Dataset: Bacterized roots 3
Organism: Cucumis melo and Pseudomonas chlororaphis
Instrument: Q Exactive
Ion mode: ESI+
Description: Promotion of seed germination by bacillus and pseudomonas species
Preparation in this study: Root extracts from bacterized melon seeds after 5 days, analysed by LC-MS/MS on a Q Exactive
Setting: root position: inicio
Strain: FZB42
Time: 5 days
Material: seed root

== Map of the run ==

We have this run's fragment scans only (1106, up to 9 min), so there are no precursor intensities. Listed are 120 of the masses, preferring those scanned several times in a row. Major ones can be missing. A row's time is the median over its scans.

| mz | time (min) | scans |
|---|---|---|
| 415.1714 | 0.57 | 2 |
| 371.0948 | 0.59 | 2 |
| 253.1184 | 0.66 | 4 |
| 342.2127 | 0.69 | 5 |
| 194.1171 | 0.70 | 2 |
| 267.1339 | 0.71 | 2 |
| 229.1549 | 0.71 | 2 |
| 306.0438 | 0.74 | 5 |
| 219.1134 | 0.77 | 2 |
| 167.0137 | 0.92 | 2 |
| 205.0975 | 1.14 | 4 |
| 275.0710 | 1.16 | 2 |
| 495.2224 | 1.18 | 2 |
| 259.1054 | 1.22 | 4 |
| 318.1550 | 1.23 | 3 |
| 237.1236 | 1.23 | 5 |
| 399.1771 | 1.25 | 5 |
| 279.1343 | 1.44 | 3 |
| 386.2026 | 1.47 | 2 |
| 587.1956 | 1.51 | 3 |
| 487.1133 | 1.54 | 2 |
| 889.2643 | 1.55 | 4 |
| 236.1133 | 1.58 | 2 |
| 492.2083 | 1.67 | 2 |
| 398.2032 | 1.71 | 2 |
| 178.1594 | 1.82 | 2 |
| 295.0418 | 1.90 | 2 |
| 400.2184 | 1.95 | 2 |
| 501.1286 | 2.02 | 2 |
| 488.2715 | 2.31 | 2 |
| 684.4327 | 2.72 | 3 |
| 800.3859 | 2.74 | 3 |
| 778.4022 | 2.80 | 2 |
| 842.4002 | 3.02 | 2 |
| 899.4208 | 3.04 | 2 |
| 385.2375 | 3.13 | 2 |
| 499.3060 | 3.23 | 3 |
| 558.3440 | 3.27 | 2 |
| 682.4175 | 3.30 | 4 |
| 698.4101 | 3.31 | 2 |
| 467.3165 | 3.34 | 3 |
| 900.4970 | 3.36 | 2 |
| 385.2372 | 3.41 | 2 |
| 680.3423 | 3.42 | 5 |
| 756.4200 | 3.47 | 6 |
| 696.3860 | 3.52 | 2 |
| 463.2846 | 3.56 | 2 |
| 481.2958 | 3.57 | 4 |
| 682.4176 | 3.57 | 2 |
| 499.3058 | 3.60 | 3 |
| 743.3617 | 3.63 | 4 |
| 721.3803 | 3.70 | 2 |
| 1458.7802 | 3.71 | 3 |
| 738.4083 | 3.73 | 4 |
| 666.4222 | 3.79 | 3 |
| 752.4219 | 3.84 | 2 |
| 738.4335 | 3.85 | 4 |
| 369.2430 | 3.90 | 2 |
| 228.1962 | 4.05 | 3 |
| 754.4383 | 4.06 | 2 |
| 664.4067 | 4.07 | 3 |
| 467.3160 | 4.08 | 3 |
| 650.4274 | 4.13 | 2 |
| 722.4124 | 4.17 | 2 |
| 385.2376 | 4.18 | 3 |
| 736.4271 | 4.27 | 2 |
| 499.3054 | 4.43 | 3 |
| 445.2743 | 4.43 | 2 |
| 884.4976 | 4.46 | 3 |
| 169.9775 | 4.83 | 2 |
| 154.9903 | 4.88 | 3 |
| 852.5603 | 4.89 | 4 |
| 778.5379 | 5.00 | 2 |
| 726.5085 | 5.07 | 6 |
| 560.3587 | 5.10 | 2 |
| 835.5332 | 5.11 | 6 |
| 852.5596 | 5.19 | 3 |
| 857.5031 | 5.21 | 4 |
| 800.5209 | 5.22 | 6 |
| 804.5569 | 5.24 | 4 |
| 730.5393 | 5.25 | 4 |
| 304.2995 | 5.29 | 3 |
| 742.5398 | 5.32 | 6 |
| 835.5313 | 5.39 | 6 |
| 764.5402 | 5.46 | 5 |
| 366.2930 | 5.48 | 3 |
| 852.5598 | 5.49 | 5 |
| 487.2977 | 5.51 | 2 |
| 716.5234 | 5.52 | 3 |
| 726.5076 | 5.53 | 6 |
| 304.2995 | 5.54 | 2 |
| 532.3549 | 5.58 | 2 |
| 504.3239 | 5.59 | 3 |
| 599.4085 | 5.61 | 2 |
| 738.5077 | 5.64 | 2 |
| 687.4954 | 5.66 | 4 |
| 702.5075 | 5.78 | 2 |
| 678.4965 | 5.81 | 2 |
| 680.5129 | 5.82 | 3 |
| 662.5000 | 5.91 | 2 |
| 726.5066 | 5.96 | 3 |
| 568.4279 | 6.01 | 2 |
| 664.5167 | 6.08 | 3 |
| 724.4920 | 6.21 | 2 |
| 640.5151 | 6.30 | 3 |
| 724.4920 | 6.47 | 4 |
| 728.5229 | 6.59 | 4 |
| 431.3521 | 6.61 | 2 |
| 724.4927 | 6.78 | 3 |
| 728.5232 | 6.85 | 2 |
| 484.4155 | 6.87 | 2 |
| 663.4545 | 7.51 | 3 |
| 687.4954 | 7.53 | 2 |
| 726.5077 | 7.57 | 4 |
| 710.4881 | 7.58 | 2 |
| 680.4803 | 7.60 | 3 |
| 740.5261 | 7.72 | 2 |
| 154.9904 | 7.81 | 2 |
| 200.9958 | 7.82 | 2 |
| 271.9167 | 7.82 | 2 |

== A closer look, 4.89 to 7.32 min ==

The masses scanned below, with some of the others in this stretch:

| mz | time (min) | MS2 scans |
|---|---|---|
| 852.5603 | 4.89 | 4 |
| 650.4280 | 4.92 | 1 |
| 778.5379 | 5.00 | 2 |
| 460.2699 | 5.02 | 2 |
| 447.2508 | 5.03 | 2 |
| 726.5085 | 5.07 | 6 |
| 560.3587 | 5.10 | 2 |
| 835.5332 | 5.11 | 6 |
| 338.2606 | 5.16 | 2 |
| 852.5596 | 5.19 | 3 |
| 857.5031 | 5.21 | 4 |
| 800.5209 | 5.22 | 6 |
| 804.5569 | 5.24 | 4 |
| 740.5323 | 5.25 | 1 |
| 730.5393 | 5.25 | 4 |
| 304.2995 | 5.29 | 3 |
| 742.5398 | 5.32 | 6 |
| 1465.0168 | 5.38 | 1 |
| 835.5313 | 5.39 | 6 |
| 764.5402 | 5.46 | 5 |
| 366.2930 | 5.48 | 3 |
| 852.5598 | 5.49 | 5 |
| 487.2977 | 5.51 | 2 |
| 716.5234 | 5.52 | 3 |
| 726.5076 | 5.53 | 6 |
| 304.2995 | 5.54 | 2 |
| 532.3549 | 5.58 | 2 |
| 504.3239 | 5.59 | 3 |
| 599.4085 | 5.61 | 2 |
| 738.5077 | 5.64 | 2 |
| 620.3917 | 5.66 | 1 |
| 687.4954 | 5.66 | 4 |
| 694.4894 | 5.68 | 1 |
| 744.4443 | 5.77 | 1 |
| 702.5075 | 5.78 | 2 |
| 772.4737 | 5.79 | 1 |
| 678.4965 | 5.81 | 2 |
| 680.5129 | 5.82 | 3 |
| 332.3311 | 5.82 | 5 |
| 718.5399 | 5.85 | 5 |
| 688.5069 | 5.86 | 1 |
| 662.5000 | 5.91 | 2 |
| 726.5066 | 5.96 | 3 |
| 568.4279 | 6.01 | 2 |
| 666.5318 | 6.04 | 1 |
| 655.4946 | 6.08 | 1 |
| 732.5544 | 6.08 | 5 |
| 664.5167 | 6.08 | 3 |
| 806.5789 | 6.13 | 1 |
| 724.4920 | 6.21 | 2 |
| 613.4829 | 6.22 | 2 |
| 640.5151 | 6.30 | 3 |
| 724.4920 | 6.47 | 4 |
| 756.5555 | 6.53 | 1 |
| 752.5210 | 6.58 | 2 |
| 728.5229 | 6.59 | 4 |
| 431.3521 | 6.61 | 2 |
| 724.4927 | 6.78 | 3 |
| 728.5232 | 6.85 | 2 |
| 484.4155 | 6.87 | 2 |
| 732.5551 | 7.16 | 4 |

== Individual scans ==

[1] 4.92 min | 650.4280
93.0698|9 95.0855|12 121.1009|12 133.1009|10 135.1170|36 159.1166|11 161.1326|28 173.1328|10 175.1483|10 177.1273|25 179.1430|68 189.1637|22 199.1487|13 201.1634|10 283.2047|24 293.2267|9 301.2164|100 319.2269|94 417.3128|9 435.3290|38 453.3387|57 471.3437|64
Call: Best ion formula, uncertain: C36H60NO9+. Confidence 0.57.
Annotated peaks: 93.0698: C7H9+; 95.0855: C7H11+; 133.1009: C10H13+; 135.1170: C10H15+; 159.1166: C12H15+; 161.1326: C12H17+; 173.1328: C13H17+; 175.1483: C13H19+; 177.1273: C12H17O+; 179.1430: C12H19O+; 189.1637: C14H21+; 199.1487: C15H19+; 201.1634: C15H21+; 283.2047: C20H27O+; 293.2267: C22H29+; 301.2164: C20H29O2+; 319.2269: C20H31O3+

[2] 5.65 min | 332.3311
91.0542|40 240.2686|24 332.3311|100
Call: Benzyl-dimethyl-tetradecylammonium, CCCCCCCCCCCCCC[N+](C)(C)Cc1ccccc1 or a close isomer (C23H42N, [M]+). Confidence 0.97. Class: Benzene and substituted derivatives.
Annotated peaks: 91.0542: C7H7+; 240.2686: C16H34N+ (C7H8 lost); 332.3311: precursor

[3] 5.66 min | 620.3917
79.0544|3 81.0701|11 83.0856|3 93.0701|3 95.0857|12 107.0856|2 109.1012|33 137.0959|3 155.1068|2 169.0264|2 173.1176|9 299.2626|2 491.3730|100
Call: Best ion formula, uncertain: C31H59NO9P+. Confidence 0.66.
Possible structures for C31H55O9P [M+NH4]+ (probability): CCCCCC=CCC=CCCCCCCCC(=O)OCC(COP(=O)(O)OC)OC(=O)CCCCCCCC=O (in silico) 13%; CCCCCC=CCC=CCCCCCCCC(=O)OC(COC(=O)CCCCCCCC=O)COP(=O)(O)OC (in silico) 3%; something else 84%
Annotated peaks: 81.0701: C6H9+; 95.0857: C7H11+; 109.1012: C8H13+; 173.1176: C9H17O3+; 491.3730: C30H51O5+

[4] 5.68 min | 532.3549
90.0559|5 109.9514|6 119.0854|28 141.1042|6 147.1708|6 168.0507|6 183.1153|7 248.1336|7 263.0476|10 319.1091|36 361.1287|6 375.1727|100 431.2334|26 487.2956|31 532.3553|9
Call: Neutral losses: C2H7N to 487.2956. Fragments with one fitting formula: 119.0854 C9H11+. Candidate ion formulas, none certain: C31H51NO4P+ 0.29.

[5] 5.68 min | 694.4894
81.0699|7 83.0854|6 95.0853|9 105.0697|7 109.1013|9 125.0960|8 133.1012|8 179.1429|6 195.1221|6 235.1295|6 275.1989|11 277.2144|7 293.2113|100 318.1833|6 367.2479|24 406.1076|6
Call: C39H68NO9+; most likely C39H64O9 as [M+NH4]+. No structure assigned. Confidence 0.82.
Annotated peaks: 81.0699: C6H9+; 83.0854: C6H11+; 95.0853: C7H11+; 105.0697: C8H9+; 109.1013: C8H13+; 125.0960: C8H13O+; 133.1012: C10H13+; 179.1429: C12H19O+; 195.1221: C8H19O5+; 293.2113: C18H29O3+; 367.2479: C21H35O5+

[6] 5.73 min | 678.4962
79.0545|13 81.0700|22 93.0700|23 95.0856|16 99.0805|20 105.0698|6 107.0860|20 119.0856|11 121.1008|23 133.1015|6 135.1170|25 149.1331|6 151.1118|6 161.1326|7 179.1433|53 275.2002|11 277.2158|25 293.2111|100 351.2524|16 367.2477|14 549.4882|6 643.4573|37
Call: Best ion formula, uncertain: C37H69NNaO8+. Another ion of the same compound would help confirm this. Confidence 0.60.
Annotated peaks: 79.0545: C6H7+; 81.0700: C6H9+; 93.0700: C7H9+; 95.0856: C7H11+; 99.0805: C6H11O+; 105.0698: C8H9+; 107.0860: C8H11+; 119.0856: C9H11+; 133.1015: C10H13+; 135.1170: C10H15+; 149.1331: C11H17+; 151.1118: C10H15O+; 161.1326: C12H17+; 179.1433: C12H19O+; 275.2002: C18H27O2+; 277.2158: C18H29O2+; 293.2111: C18H29O3+; 367.2477: C21H35O5+

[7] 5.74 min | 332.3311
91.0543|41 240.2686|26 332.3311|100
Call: Benzyl-dimethyl-tetradecylammonium, CCCCCCCCCCCCCC[N+](C)(C)Cc1ccccc1 or a close isomer (C23H42N, [M]+). Confidence 0.97. Class: Benzene and substituted derivatives.
Annotated peaks: 91.0543: C7H7+; 240.2686: C16H34N+ (C7H8 lost); 332.3311: precursor

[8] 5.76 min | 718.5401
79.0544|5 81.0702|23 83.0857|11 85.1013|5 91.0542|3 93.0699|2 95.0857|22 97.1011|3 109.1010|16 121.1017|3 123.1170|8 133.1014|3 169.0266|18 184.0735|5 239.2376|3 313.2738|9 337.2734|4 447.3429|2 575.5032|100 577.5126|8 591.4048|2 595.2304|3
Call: Tentatively 1-palmitoyl-2-linoleoyl-glycero-3-phosphoethanol, CCCCCC=CCC=CCCCCCCCC(=O)OC(COC(=O)CCCCCCCCCCCCCCC)COP(=O)(O)OCC or a related isomer (C39H73O8P, [M+NH4]+). Confidence 0.64. Class: Glycerophospholipids.
Annotated peaks: 79.0544: C6H7+; 81.0702: C6H9+; 83.0857: C6H11+; 85.1013: C6H13+; 95.0857: C7H11+; 109.1010: C8H13+; 123.1170: C9H15+; 169.0266: C4H10O5P+; 184.0735: C5H15NO4P+; 313.2738: C19H37O3+; 337.2734: C21H37O3+; 575.5032: C37H67O4+

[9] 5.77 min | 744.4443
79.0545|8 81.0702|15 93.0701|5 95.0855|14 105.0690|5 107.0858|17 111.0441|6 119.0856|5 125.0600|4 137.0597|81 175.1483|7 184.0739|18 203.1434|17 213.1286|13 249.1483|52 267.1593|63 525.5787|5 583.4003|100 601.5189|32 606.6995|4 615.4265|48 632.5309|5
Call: Fragments with one fitting formula: 119.0856 C9H11+, 111.0441 C6H7O2+, 107.0858 C8H11+, 95.0855 C7H11+, 93.0701 C7H9+, 81.0702 C6H9+, 79.0545 C6H7+.

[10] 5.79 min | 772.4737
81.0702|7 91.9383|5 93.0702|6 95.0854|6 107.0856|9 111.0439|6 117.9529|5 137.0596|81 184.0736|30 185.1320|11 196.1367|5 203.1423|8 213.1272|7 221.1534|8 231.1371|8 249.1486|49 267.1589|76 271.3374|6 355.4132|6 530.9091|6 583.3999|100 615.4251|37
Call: Fragments with one fitting formula: 107.0856 C8H11+, 95.0854 C7H11+, 93.0702 C7H9+, 81.0702 C6H9+.

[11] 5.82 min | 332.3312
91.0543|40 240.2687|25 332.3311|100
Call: Benzyl-dimethyl-tetradecylammonium, CCCCCCCCCCCCCC[N+](C)(C)Cc1ccccc1 or a close isomer (C23H42N, [M]+). Confidence 0.97. Class: Benzene and substituted derivatives.
Annotated peaks: 91.0543: C7H7+; 240.2687: C16H34N+ (C7H8 lost); 332.3311: precursor

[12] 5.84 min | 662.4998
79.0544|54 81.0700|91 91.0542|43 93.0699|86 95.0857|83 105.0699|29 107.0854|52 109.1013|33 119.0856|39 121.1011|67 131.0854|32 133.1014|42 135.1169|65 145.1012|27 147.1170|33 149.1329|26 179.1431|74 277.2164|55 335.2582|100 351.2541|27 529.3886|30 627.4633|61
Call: Best ion formula, uncertain: C39H68NO7+.
Annotated peaks: 79.0544: C6H7+; 81.0700: C6H9+; 91.0542: C7H7+; 93.0699: C7H9+; 95.0857: C7H11+; 105.0699: C8H9+; 107.0854: C8H11+; 109.1013: C8H13+; 119.0856: C9H11+; 131.0854: C10H11+; 133.1014: C10H13+; 135.1169: C10H15+; 145.1012: C11H13+; 147.1170: C11H15+; 149.1329: C11H17+; 179.1431: C12H19O+; 277.2164: C18H29O2+; 335.2582: C21H35O3+; 351.2541: C21H35O4+; 529.3886: C33H53O5+; 627.4633: C39H63O6+ (H2O + NH3 lost)

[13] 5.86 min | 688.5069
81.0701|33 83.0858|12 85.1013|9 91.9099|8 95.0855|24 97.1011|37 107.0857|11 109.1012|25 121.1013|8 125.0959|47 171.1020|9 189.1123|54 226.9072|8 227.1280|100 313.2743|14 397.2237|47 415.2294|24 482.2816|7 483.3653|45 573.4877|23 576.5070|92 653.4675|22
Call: Neutral losses: H2O + NH3 to 653.4675. Fragments with one fitting formula: 171.1020 C9H15O3+, 109.1012 C8H13+, 107.0857 C8H11+, 97.1011 C7H13+, 95.0855 C7H11+, 85.1013 C6H13+, 83.0858 C6H11+, 81.0701 C6H9+.

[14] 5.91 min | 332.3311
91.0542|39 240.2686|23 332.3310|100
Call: Benzyl-dimethyl-tetradecylammonium, CCCCCCCCCCCCCC[N+](C)(C)Cc1ccccc1 or a close isomer (C23H42N, [M]+). Confidence 0.97. Class: Benzene and substituted derivatives.
Annotated peaks: 91.0542: C7H7+; 240.2686: C16H34N+ (C7H8 lost); 332.3310: precursor

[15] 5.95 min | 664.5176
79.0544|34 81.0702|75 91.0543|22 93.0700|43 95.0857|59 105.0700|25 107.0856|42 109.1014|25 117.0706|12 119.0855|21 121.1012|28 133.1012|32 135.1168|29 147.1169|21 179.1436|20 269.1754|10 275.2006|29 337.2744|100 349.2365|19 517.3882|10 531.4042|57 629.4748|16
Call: Best ion formula, uncertain: C39H70NO7+. Confidence 0.52.
Annotated peaks: 79.0544: C6H7+; 81.0702: C6H9+; 91.0543: C7H7+; 93.0700: C7H9+; 95.0857: C7H11+; 105.0700: C8H9+; 107.0856: C8H11+; 109.1014: C8H13+; 117.0706: C9H9+; 119.0855: C9H11+; 133.1012: C10H13+; 135.1168: C10H15+; 147.1169: C11H15+; 179.1436: C12H19O+; 269.1754: C15H25O4+; 275.2006: C18H27O2+; 337.2744: C21H37O3+; 349.2365: C21H33O4+; 517.3882: C32H53O5+; 531.4042: C33H55O5+; 629.4748: C39H65O6+ (H2O + NH3 lost)

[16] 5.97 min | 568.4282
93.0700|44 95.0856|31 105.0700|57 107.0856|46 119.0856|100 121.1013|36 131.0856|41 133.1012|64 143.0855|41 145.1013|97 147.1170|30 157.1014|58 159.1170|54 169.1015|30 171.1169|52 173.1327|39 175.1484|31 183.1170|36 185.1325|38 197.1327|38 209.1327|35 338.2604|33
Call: Fragments with one fitting formula: 173.1327 C13H17+, 171.1169 C13H15+, 169.1015 C13H13+, 159.1170 C12H15+, 157.1014 C12H13+, 147.1170 C11H15+, 145.1013 C11H13+, 143.0855 C11H11+, 133.1012 C10H13+, 131.0856 C10H11+, 119.0856 C9H11+, 107.0856 C8H11+, 105.0700 C8H9+, 95.0856 C7H11+, 93.0700 C7H9+. Candidate ion formulas, none certain: C36H59NO2P+ 0.14.

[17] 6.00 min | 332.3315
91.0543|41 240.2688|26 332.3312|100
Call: Benzyl-dimethyl-tetradecylammonium, CCCCCCCCCCCCCC[N+](C)(C)Cc1ccccc1 or a close isomer (C23H42N, [M]+). Confidence 0.97. Class: Benzene and substituted derivatives.
Annotated peaks: 91.0543: C7H7+; 240.2688: C16H34N+ (C7H8 lost); 332.3312: precursor

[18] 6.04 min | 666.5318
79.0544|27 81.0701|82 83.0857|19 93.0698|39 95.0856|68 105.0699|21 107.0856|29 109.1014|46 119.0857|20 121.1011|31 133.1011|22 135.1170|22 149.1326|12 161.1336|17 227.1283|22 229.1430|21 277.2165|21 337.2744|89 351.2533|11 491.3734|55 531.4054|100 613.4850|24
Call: Candidate ion formulas, none certain: C39H72NO7+ 0.79. If C39H72NO7+: assigned ions: 613.4850 C39H65O5+, 491.3734 C30H51O5+, 351.2533 C21H35O4+, 337.2744 C21H37O3+, 277.2165 C18H29O2+, 229.1430 C12H21O4+, 227.1283 C12H19O4+, 149.1326 C11H17+, 135.1170 C10H15+, 133.1011 C10H13+, 119.0857 C9H11+, 109.1014 C8H13+, 107.0856 C8H11+, 105.0699 C8H9+, 95.0856 C7H11+, 93.0698 C7H9+, 83.0857 C6H11+, 81.0701 C6H9+, 79.0544 C6H7+.

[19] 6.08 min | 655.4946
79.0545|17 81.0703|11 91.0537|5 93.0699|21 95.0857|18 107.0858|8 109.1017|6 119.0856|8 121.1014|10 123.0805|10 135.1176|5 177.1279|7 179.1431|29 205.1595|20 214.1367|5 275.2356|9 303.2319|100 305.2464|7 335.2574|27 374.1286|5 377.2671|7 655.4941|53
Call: Candidate ion formulas, none certain: C41H67O6+ 0.74. If right, neutral C41H66O6, [M+H]+. If C41H67O6+: peaks explained: 377.2671 C23H37O4+, 335.2574 C21H35O3+, 305.2464 C20H33O2+, 303.2319 C20H31O2+, 275.2356 C19H31O+, 205.1595 C14H21O+, 179.1431 C12H19O+, 177.1279 C12H17O+, 135.1176 C10H15+, 123.0805 C8H11O+, 119.0856 C9H11+, 109.1017 C8H13+, 107.0858 C8H11+, 95.0857 C7H11+, 93.0699 C7H9+, 91.0537 C7H7+, 81.0703 C6H9+, 79.0545 C6H7+.

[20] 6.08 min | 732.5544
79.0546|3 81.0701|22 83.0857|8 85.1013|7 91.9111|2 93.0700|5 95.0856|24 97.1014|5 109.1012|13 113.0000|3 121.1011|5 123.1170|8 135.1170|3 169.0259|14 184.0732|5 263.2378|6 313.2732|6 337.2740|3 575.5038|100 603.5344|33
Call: C40H79NO8P+; most likely C40H75O8P as [M+NH4]+. No structure assigned. Confidence 0.98. Class: Glycerophospholipids.
Annotated peaks: 81.0701: C6H9+; 83.0857: C6H11+; 85.1013: C6H13+; 93.0700: C7H9+; 95.0856: C7H11+; 97.1014: C7H13+; 109.1012: C8H13+; 123.1170: C9H15+; 169.0259: C4H10O5P+; 184.0732: C5H15NO4P+; 263.2378: C18H31O+; 313.2732: C19H37O3+; 575.5038: C37H67O4+; 603.5344: C39H71O4+

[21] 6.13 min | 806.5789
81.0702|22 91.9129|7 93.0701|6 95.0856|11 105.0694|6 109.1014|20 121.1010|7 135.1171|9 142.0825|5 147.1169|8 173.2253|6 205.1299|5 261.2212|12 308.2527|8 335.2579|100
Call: Fragments with one fitting formula: 147.1169 C11H15+, 135.1171 C10H15+, 109.1014 C8H13+, 105.0694 C8H9+, 95.0856 C7H11+, 93.0701 C7H9+, 81.0702 C6H9+.

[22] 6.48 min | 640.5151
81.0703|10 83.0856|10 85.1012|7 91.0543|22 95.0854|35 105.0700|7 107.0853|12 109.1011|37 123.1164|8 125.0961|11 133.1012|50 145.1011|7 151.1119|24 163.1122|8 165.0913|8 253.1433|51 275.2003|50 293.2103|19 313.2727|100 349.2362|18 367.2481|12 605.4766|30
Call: Best ion formula, uncertain: C37H70NO7+.
Annotated peaks: 81.0703: C6H9+; 83.0856: C6H11+; 85.1012: C6H13+; 91.0543: C7H7+; 95.0854: C7H11+; 105.0700: C8H9+; 107.0853: C8H11+; 109.1011: C8H13+; 123.1164: C9H15+; 125.0961: C8H13O+; 133.1012: C10H13+; 145.1011: C11H13+; 151.1119: C10H15O+; 163.1122: C11H15O+; 165.0913: C10H13O2+; 253.1433: C14H21O4+; 275.2003: C18H27O2+; 293.2103: C18H29O3+; 313.2727: C19H37O3+; 349.2362: C21H33O4+; 367.2481: C21H35O5+; 605.4766: C37H65O6+ (H2O + NH3 lost)

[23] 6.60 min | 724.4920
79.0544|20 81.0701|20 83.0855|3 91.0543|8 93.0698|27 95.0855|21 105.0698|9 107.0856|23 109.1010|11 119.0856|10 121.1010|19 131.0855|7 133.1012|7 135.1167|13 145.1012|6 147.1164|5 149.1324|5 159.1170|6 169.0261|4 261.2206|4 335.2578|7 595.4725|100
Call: Best ion formula, uncertain: C40H71NO8P+. Confidence 0.86.
Annotated peaks: 79.0544: C6H7+; 81.0701: C6H9+; 91.0543: C7H7+; 93.0698: C7H9+; 95.0855: C7H11+; 105.0698: C8H9+; 107.0856: C8H11+; 109.1010: C8H13+; 119.0856: C9H11+; 131.0855: C10H11+; 133.1012: C10H13+; 135.1167: C10H15+; 145.1012: C11H13+; 147.1164: C11H15+; 149.1324: C11H17+; 159.1170: C12H15+; 169.0261: C4H10O5P+; 261.2206: C18H29O+; 335.2578: C21H35O3+

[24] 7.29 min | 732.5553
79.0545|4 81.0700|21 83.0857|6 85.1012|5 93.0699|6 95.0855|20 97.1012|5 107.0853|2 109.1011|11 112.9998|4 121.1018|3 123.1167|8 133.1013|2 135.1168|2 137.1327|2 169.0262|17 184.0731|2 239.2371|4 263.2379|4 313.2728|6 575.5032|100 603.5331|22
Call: C40H79NO8P+; most likely C40H75O8P as [M+NH4]+. No structure assigned. Confidence 0.98. Class: Glycerophospholipids.
Annotated peaks: 79.0545: C6H7+; 81.0700: C6H9+; 83.0857: C6H11+; 85.1012: C6H13+; 93.0699: C7H9+; 95.0855: C7H11+; 97.1012: C7H13+; 109.1011: C8H13+; 112.9998: CH6O4P+; 123.1167: C9H15+; 169.0262: C4H10O5P+; 263.2379: C18H31O+; 313.2728: C19H37O3+; 575.5032: C37H67O4+; 603.5331: C39H71O4+

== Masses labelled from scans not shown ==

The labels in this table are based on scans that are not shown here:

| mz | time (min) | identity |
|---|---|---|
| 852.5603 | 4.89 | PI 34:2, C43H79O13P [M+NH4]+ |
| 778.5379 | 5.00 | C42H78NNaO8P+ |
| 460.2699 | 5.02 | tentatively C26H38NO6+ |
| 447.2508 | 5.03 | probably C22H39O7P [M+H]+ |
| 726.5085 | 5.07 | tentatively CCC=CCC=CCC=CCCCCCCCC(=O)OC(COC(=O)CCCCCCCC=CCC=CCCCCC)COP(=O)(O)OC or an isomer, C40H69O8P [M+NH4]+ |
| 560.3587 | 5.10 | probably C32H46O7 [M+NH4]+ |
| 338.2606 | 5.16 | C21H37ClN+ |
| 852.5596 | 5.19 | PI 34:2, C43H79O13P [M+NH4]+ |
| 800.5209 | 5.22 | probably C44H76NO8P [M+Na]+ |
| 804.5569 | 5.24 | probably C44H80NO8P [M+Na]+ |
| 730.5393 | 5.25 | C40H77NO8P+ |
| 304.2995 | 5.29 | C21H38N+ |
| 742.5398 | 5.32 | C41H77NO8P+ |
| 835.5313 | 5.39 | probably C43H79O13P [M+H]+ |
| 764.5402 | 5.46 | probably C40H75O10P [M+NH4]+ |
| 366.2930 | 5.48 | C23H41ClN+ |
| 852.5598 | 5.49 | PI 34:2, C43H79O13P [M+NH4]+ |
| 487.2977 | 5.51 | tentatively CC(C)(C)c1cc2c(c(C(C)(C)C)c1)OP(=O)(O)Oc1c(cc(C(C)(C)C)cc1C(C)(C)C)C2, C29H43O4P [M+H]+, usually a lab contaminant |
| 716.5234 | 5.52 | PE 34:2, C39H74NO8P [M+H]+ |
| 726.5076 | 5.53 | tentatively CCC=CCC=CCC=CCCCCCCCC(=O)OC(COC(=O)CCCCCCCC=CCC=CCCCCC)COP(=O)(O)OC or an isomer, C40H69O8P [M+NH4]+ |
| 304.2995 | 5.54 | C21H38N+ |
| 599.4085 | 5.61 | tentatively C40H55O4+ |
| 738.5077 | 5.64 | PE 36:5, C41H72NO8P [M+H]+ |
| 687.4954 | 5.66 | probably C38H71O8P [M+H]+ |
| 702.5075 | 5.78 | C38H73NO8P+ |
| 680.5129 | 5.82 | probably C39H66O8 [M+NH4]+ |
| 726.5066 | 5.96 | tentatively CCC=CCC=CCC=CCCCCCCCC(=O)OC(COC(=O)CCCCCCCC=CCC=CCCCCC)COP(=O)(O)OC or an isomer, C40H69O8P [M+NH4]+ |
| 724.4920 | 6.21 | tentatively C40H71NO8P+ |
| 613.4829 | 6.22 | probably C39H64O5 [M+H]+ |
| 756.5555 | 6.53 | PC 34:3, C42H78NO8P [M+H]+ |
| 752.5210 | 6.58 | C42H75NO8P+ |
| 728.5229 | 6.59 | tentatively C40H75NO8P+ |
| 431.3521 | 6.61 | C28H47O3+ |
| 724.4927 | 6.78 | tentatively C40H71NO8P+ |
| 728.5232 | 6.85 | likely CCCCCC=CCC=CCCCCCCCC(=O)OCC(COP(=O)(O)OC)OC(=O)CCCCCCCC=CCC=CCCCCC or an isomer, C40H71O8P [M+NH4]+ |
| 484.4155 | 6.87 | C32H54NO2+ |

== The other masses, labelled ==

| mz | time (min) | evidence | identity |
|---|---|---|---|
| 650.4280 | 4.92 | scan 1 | tentatively C36H60NO9+ |
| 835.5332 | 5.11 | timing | probably [M+H]+ of the molecule that gives 852.5596 (PI 34:2) |
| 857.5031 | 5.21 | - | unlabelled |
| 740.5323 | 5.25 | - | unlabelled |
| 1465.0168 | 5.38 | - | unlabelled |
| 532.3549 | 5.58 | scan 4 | unlabelled |
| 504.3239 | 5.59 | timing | probably [M+NH4]+ of the molecule that gives 487.2977 (C29H43O4P), usually a lab contaminant |
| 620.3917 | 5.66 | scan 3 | tentatively C31H59NO9P+ |
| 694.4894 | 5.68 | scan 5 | probably C39H64O9 [M+NH4]+ |
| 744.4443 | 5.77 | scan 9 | unlabelled |
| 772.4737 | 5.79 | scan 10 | unlabelled |
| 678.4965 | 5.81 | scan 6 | tentatively C37H69NNaO8+ |
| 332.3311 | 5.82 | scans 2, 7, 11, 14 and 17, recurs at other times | Benzyl-dimethyl-tetradecylammonium or an isomer, C23H42N [M]+, usually a lab contaminant (perhaps background, or a peak's tail) |
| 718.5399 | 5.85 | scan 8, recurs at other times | tentatively 1-palmitoyl-2-linoleoyl-glycero-3-phosphoethanol or an isomer, C39H73O8P [M+NH4]+ (perhaps background, or a peak's tail) |
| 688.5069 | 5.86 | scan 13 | unlabelled |
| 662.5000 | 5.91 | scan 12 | tentatively C39H68NO7+ |
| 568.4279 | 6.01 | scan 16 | unlabelled |
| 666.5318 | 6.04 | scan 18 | unlabelled |
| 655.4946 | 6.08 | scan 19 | unlabelled |
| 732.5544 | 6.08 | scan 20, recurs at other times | probably C40H75O8P [M+NH4]+ (perhaps background, or a peak's tail) |
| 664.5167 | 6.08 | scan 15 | tentatively C39H70NO7+ |
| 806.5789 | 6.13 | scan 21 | unlabelled |
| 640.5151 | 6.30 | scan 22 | tentatively C37H70NO7+ |
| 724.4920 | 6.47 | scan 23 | tentatively C40H71NO8P+ |
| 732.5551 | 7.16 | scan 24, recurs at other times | probably C40H75O8P [M+NH4]+ (perhaps background, or a peak's tail) |

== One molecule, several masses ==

- At 5.19 min, 2 masses probably come from one molecule, PI 34:2 (C43H79O13P): 852.5596 [M+NH4]+ and 835.5332 [M+H]+.
- At 5.51 min, 2 masses probably come from one molecule, tentatively CC(C)(C)c1cc2c(c(C(C)(C)C)c1)OP(=O)(O)Oc1c(cc(C(C)(C)C)cc1C(C)(C)C)C2 (C29H43O4P), usually a lab contaminant: 487.2977 [M+H]+ and 504.3239 [M+NH4]+.